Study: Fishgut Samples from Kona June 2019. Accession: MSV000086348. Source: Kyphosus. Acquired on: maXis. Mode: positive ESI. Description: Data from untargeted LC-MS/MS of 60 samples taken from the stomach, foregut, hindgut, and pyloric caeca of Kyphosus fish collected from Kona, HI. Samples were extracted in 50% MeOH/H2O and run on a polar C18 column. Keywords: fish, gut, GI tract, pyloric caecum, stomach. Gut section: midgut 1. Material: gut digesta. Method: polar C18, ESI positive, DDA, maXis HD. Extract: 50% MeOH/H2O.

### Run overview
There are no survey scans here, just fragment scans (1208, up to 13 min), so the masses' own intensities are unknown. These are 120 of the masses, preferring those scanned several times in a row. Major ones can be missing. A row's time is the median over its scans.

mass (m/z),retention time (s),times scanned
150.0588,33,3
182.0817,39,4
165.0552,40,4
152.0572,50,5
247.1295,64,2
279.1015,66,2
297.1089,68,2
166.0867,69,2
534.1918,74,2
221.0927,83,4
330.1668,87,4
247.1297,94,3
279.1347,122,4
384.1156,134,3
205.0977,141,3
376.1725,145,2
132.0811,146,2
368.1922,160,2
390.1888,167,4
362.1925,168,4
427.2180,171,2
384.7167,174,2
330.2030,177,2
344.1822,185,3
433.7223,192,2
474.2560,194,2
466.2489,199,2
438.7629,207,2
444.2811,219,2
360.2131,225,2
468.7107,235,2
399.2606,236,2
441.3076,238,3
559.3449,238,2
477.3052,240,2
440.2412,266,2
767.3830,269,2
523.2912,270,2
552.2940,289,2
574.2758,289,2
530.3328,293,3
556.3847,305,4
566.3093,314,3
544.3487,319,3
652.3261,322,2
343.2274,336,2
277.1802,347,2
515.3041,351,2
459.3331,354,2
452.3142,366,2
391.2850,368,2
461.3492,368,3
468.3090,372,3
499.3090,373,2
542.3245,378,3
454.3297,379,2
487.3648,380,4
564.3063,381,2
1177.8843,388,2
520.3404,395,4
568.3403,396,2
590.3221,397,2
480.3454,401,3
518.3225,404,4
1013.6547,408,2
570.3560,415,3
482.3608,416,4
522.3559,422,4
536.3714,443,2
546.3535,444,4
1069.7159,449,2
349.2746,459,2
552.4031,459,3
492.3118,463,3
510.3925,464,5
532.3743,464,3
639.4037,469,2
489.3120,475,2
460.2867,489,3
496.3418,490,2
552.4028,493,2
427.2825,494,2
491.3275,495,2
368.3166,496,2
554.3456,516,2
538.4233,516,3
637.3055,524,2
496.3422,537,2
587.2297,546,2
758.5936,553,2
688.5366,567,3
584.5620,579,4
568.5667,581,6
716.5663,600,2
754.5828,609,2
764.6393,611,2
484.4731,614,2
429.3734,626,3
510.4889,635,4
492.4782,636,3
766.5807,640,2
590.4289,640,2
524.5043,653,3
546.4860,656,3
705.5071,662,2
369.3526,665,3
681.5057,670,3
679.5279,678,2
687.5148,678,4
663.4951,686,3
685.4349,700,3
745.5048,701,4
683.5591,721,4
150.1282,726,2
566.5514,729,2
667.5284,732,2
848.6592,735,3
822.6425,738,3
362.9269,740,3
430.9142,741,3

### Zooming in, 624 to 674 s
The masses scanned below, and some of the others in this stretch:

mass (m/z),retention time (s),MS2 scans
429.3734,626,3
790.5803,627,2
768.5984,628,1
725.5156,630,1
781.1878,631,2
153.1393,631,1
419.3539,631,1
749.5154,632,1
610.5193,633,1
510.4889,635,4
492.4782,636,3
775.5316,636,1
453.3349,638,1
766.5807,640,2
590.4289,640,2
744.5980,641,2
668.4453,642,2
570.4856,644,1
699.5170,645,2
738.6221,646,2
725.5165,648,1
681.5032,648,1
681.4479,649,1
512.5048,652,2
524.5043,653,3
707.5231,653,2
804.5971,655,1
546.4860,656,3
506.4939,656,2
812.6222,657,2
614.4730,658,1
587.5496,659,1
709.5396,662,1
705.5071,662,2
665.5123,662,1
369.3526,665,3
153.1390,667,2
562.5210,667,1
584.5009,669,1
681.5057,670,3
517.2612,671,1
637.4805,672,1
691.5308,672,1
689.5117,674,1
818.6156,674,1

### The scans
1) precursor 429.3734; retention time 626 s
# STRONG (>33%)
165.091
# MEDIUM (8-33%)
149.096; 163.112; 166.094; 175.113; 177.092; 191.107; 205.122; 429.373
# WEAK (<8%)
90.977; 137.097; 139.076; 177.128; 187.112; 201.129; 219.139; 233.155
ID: Ion C29H49O2+, likely [M+H]+ of C29H48O2; structure open. Likely class: Prenol lipids.
Assigned peaks:
  m/z 137.097 C9H13O+
  m/z 139.076 C8H11O2+
  m/z 149.096 C10H13O+
  m/z 163.112 C11H15O+
  m/z 165.091 C10H13O2+
  m/z 177.128 C12H17O+
  m/z 187.112 C13H15O+
  m/z 191.107 C12H15O2+
  m/z 205.122 C13H17O2+
  m/z 219.139 C14H19O2+
  m/z 429.373 C29H49O2+ (precursor)

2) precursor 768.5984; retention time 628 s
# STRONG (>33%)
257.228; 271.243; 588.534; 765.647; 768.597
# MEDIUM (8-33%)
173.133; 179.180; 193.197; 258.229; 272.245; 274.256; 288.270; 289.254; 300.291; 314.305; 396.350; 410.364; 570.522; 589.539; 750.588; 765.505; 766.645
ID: Best ion formula, uncertain: C44H82NO9+.
Assigned peaks:
  m/z 173.133 C13H17+
  m/z 179.180 C13H23+
  m/z 257.228 C19H29+
  m/z 271.243 C20H31+
  m/z 288.270 C20H34N+
  m/z 289.254 C20H33O+
  m/z 300.291 C18H38NO2+
  m/z 314.305 C19H40NO2+
  m/z 410.364 C25H48NO3+
  m/z 750.588 C44H80NO8+ (loss of H2O)
  m/z 768.597 C44H82NO9+ (precursor)

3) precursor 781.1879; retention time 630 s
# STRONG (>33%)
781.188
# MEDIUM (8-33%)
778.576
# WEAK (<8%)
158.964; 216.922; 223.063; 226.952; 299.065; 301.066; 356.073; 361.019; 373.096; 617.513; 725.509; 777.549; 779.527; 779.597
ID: Reads as siloxane background ion. A better scan would help confirm this.

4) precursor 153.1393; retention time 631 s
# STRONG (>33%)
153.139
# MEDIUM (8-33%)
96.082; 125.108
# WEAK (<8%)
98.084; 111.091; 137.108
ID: Composition C9H17N2+; not identified further. Likely class: Azepanes.
Assigned peaks:
  m/z 111.091 C6H11N2+ (loss of C3H6)
  m/z 125.108 C7H13N2+ (loss of C2H4)
  m/z 137.108 C8H13N2+ (loss of CH4)
  m/z 153.139 C9H17N2+ (precursor)

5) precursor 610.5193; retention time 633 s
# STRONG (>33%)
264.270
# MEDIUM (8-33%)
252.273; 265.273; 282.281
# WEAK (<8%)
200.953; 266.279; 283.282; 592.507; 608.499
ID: Formula candidates: C33H73NO6P+ 0.08.

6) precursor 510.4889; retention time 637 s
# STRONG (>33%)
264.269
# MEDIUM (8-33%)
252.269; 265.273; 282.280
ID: Cer 18:1;O2/14:0, C32H63NO3, [M+H]+; ceramide by its class-specific fragments.
Assigned peaks:
  m/z 252.269 C17H34N+
  m/z 264.269 C18H34N+
  m/z 282.280 C18H36NO+

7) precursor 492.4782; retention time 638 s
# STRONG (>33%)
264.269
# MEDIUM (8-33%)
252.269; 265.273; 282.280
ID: Level 3: Cer 18:1;O2/14:0 | C32H63NO3 | [M+H-H2O]+.
Assigned peaks:
  m/z 252.269 C17H34N+
  m/z 264.269 C18H34N+
  m/z 282.280 C18H36NO+

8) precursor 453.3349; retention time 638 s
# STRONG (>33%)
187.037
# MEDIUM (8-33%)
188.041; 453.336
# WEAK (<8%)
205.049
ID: Best ion formula, uncertain: C28H46NaO3+.
Assigned peaks:
  m/z 187.037 C9H8NaO3+
  m/z 453.336 C28H46NaO3+ (precursor)
Chance of each structure for C28H46O3 [M+Na]+:
  Cc1c(O)cc2c(c1C=O)OC(C)(CCCC(C)CCCC(C)CCCC(C)C)CC2: 11%
  Cc1cc(O)c(C=O)c2c1OC(C)(CCCC(C)CCCC(C)CCCC(C)C)CC2: 10%
  CC(=O)c1c(O)ccc2c1OC(C)(CCCC(C)CCCC(C)CCCC(C)C)CC2: 6%
  CC(=O)c1cc2c(cc1O)OC(C)(CCCC(C)CCCC(C)CCCC(C)C)CC2: 4%
  something else: 69%

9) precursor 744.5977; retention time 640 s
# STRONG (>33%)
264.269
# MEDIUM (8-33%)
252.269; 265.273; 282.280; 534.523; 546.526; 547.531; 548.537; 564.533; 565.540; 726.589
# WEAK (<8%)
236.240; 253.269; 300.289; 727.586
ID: Tentatively the lipid HexCer 36:1;O3 (C42H81NO9, [M+H]+).
Assigned peaks:
  m/z 252.269 C17H34N+
  m/z 264.269 C18H34N+
  m/z 282.280 C18H36NO+
  m/z 534.523 C35H68NO2+
  m/z 546.526 C36H68NO2+ (loss of C6H14O7)
  m/z 726.589 C42H80NO8+ (loss of H2O)

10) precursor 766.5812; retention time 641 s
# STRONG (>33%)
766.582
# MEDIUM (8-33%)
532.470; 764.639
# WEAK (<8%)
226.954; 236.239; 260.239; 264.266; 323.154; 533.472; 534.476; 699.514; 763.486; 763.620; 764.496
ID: Elutes with scan 9, and together they fit one molecule, C42H81NO9, as [M+H]+ there and [M+Na]+ here. That would make the ion C42H81NNaO9+.

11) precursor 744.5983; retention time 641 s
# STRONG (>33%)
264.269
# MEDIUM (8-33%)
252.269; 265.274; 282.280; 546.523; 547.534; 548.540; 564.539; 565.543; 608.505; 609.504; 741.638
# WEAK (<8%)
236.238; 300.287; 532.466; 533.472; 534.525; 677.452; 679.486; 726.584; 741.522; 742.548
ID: Tentatively the lipid HexCer 36:1;O3 (C42H81NO9, [M+H]+).
Assigned peaks:
  m/z 236.238 C16H30N+
  m/z 252.269 C17H34N+
  m/z 264.269 C18H34N+
  m/z 282.280 C18H36NO+
  m/z 534.525 C35H68NO2+
  m/z 546.523 C36H68NO2+ (loss of C6H14O7)
  m/z 548.540 C36H70NO2+ (loss of C6H12O7)
  m/z 564.539 C36H70NO3+ (loss of C6H12O6)

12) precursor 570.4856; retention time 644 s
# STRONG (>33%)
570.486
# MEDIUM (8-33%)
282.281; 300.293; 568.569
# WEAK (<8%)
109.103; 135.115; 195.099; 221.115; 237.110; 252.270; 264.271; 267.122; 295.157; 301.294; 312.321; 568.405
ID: Composition C35H65NNaO3+; not identified further. Another ion of the same compound would help confirm this.

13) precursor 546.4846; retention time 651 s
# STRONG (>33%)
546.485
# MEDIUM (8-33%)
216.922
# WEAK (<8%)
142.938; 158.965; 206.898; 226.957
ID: Composition C33H65NNaO3+; not identified further. Another ion of the same compound would help confirm this.

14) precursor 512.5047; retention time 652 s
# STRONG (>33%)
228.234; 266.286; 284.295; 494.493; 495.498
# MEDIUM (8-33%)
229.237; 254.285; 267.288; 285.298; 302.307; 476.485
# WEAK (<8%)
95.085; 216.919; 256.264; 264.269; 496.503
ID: C32H65NO3, [M+H]+: Cer 32:0;O2 or an isomer (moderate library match). Compound class: ceramide.
Assigned peaks:
  m/z 95.085 C7H11+
  m/z 228.234 C14H30NO+
  m/z 254.285 C17H36N+
  m/z 256.264 C16H34NO+
  m/z 266.286 C18H36N+
  m/z 284.295 C18H38NO+
  m/z 302.307 C18H40NO2+
  m/z 476.485 C32H62NO+ (loss of 2 H2O)
  m/z 494.493 C32H64NO2+ (loss of H2O)

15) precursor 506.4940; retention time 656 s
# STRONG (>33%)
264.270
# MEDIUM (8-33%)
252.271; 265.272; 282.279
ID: Level 3: Cer 18:1;O2/15:0 | C33H65NO3 | [M+H-H2O]+. Double-bond positions are not determined.
Assigned peaks:
  m/z 264.270 C18H34N+
  m/z 282.279 C18H36NO+

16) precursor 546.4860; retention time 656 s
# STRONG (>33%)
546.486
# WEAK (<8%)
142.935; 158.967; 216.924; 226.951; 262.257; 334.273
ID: Composition C33H65NNaO3+; not identified further. Another ion of the same compound would help confirm this.

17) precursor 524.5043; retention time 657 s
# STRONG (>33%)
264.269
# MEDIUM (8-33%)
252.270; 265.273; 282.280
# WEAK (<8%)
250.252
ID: Elutes with scan 15, and the two masses fit one molecule, C33H65NO3, as [M+H-H2O]+ there and [M+H]+ here. ceramide; Cer 18:1;O2/15:0; C33H65NO3; [M+H]+.
Assigned peaks:
  m/z 252.270 C17H34N+
  m/z 264.269 C18H34N+
  m/z 282.280 C18H36NO+

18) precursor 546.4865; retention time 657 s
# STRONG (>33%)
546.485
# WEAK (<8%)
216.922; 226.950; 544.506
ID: Composition C33H65NNaO3+; not identified further. Another ion of the same compound would help confirm this.

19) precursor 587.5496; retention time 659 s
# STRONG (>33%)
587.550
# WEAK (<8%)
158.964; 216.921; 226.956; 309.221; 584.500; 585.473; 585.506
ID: Reads as inorganic or metal-containing ion. A better scan would help confirm this.

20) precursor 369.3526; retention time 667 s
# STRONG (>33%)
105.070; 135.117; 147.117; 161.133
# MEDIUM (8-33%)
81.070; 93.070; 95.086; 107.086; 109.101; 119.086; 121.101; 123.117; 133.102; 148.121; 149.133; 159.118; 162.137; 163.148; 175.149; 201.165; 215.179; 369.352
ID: Composition C27H45+; not identified further. Likely class: Steroids and steroid derivatives.
Assigned peaks:
  m/z 81.070 C6H9+
  m/z 93.070 C7H9+
  m/z 95.086 C7H11+
  m/z 105.070 C8H9+
  m/z 107.086 C8H11+
  m/z 109.101 C8H13+
  m/z 119.086 C9H11+
  m/z 121.101 C9H13+
  m/z 123.117 C9H15+
  m/z 133.102 C10H13+
  m/z 135.117 C10H15+
  m/z 147.117 C11H15+
  m/z 149.133 C11H17+
  m/z 159.118 C12H15+
  m/z 161.133 C12H17+
  m/z 163.148 C12H19+
  m/z 175.149 C13H19+ (loss of C14H26)
  m/z 201.165 C15H21+ (loss of C12H24)
  m/z 215.179 C16H23+ (loss of C11H22)
  m/z 369.352 C27H45+ (precursor)

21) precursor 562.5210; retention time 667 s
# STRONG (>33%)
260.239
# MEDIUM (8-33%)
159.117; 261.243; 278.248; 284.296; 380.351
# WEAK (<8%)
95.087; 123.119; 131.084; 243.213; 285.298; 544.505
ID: Tentatively the lipid Cer 36:3;O2 (C36H67NO3, [M+H]+).
Assigned peaks:
  m/z 95.087 C7H11+
  m/z 159.117 C12H15+
  m/z 260.239 C18H30N+
  m/z 278.248 C18H32NO+
  m/z 284.296 C18H38NO+

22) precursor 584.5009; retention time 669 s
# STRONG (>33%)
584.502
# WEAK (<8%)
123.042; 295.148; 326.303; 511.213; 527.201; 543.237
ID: Elutes with scan 21, and together they fit one molecule, C36H67NO3, as [M+H]+ there and [M+Na]+ here. So this ion is probably C36H67NNaO3+.

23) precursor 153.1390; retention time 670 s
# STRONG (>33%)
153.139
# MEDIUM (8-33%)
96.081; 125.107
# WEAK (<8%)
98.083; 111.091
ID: Composition C9H17N2+; not identified further. Likely class: Azepanes. A better scan would help confirm this.
Assigned peaks:
  m/z 96.081 C6H10N+ (loss of C3H7N)
  m/z 111.091 C6H11N2+ (loss of C3H6)
  m/z 153.139 C9H17N2+ (precursor)

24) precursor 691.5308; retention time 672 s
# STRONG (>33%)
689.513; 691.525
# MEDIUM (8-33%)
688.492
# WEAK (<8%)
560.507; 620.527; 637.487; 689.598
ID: Reads as inorganic or metal-containing ion.

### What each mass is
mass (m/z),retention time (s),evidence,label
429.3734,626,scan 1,probably C29H48O2 [M+H]+
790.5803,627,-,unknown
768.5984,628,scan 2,tentatively C44H82NO9+
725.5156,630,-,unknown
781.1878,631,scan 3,probably a siloxane background ion
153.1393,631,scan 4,C9H17N2+
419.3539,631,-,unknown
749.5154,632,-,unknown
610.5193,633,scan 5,unknown
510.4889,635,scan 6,"Cer 18:1;O2/14:0, C32H63NO3 [M+H]+"
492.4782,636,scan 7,"Cer 18:1;O2/14:0, C32H63NO3 [M+H-H2O]+"
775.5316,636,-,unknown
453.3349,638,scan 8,tentatively C28H46NaO3+
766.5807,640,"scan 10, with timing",probably [M+Na]+ of the molecule that gives 744.5980 (tentatively HexCer 36:1;O3)
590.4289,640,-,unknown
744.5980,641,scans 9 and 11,"tentatively HexCer 36:1;O3, C42H81NO9 [M+H]+"
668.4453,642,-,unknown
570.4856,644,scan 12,probably C35H65NNaO3+
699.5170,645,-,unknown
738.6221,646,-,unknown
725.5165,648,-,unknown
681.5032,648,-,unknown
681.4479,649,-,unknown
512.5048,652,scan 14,"tentatively Cer 32:0;O2 or an isomer, C32H65NO3 [M+H]+"
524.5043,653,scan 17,"Cer 18:1;O2/15:0, C33H65NO3 [M+H]+"
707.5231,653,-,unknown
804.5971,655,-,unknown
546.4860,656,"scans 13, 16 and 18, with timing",probably [M+Na]+ of the molecule that gives 524.5043 (Cer 18:1;O2/15:0)
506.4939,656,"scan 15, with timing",probably [M+H-H2O]+ of the molecule that gives 524.5043 (Cer 18:1;O2/15:0)
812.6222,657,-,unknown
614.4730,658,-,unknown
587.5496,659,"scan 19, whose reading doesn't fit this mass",unknown
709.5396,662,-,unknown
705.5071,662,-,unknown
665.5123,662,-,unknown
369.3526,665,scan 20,C27H45+
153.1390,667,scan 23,probably C9H17N2+
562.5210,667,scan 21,"tentatively Cer 36:3;O2, C36H67NO3 [M+H]+"
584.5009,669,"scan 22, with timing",probably [M+Na]+ of the molecule that gives 562.5210 (tentatively Cer 36:3;O2)
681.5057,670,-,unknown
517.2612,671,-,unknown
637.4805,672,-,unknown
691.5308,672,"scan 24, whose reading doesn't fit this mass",unknown
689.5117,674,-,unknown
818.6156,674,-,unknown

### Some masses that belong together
- At 641 s, 2 masses probably come from one molecule, tentatively HexCer 36:1;O3 (C42H81NO9): 744.5980 [M+H]+ and 766.5807 [M+Na]+.
- At 653 s, 3 masses probably come from one molecule, Cer 18:1;O2/15:0 (C33H65NO3): 524.5043 [M+H]+, 546.4860 [M+Na]+ and 506.4939 [M+H-H2O]+.
- At 667 s, 2 masses probably come from one molecule, tentatively Cer 36:3;O2 (C36H67NO3): 562.5210 [M+H]+ and 584.5009 [M+Na]+.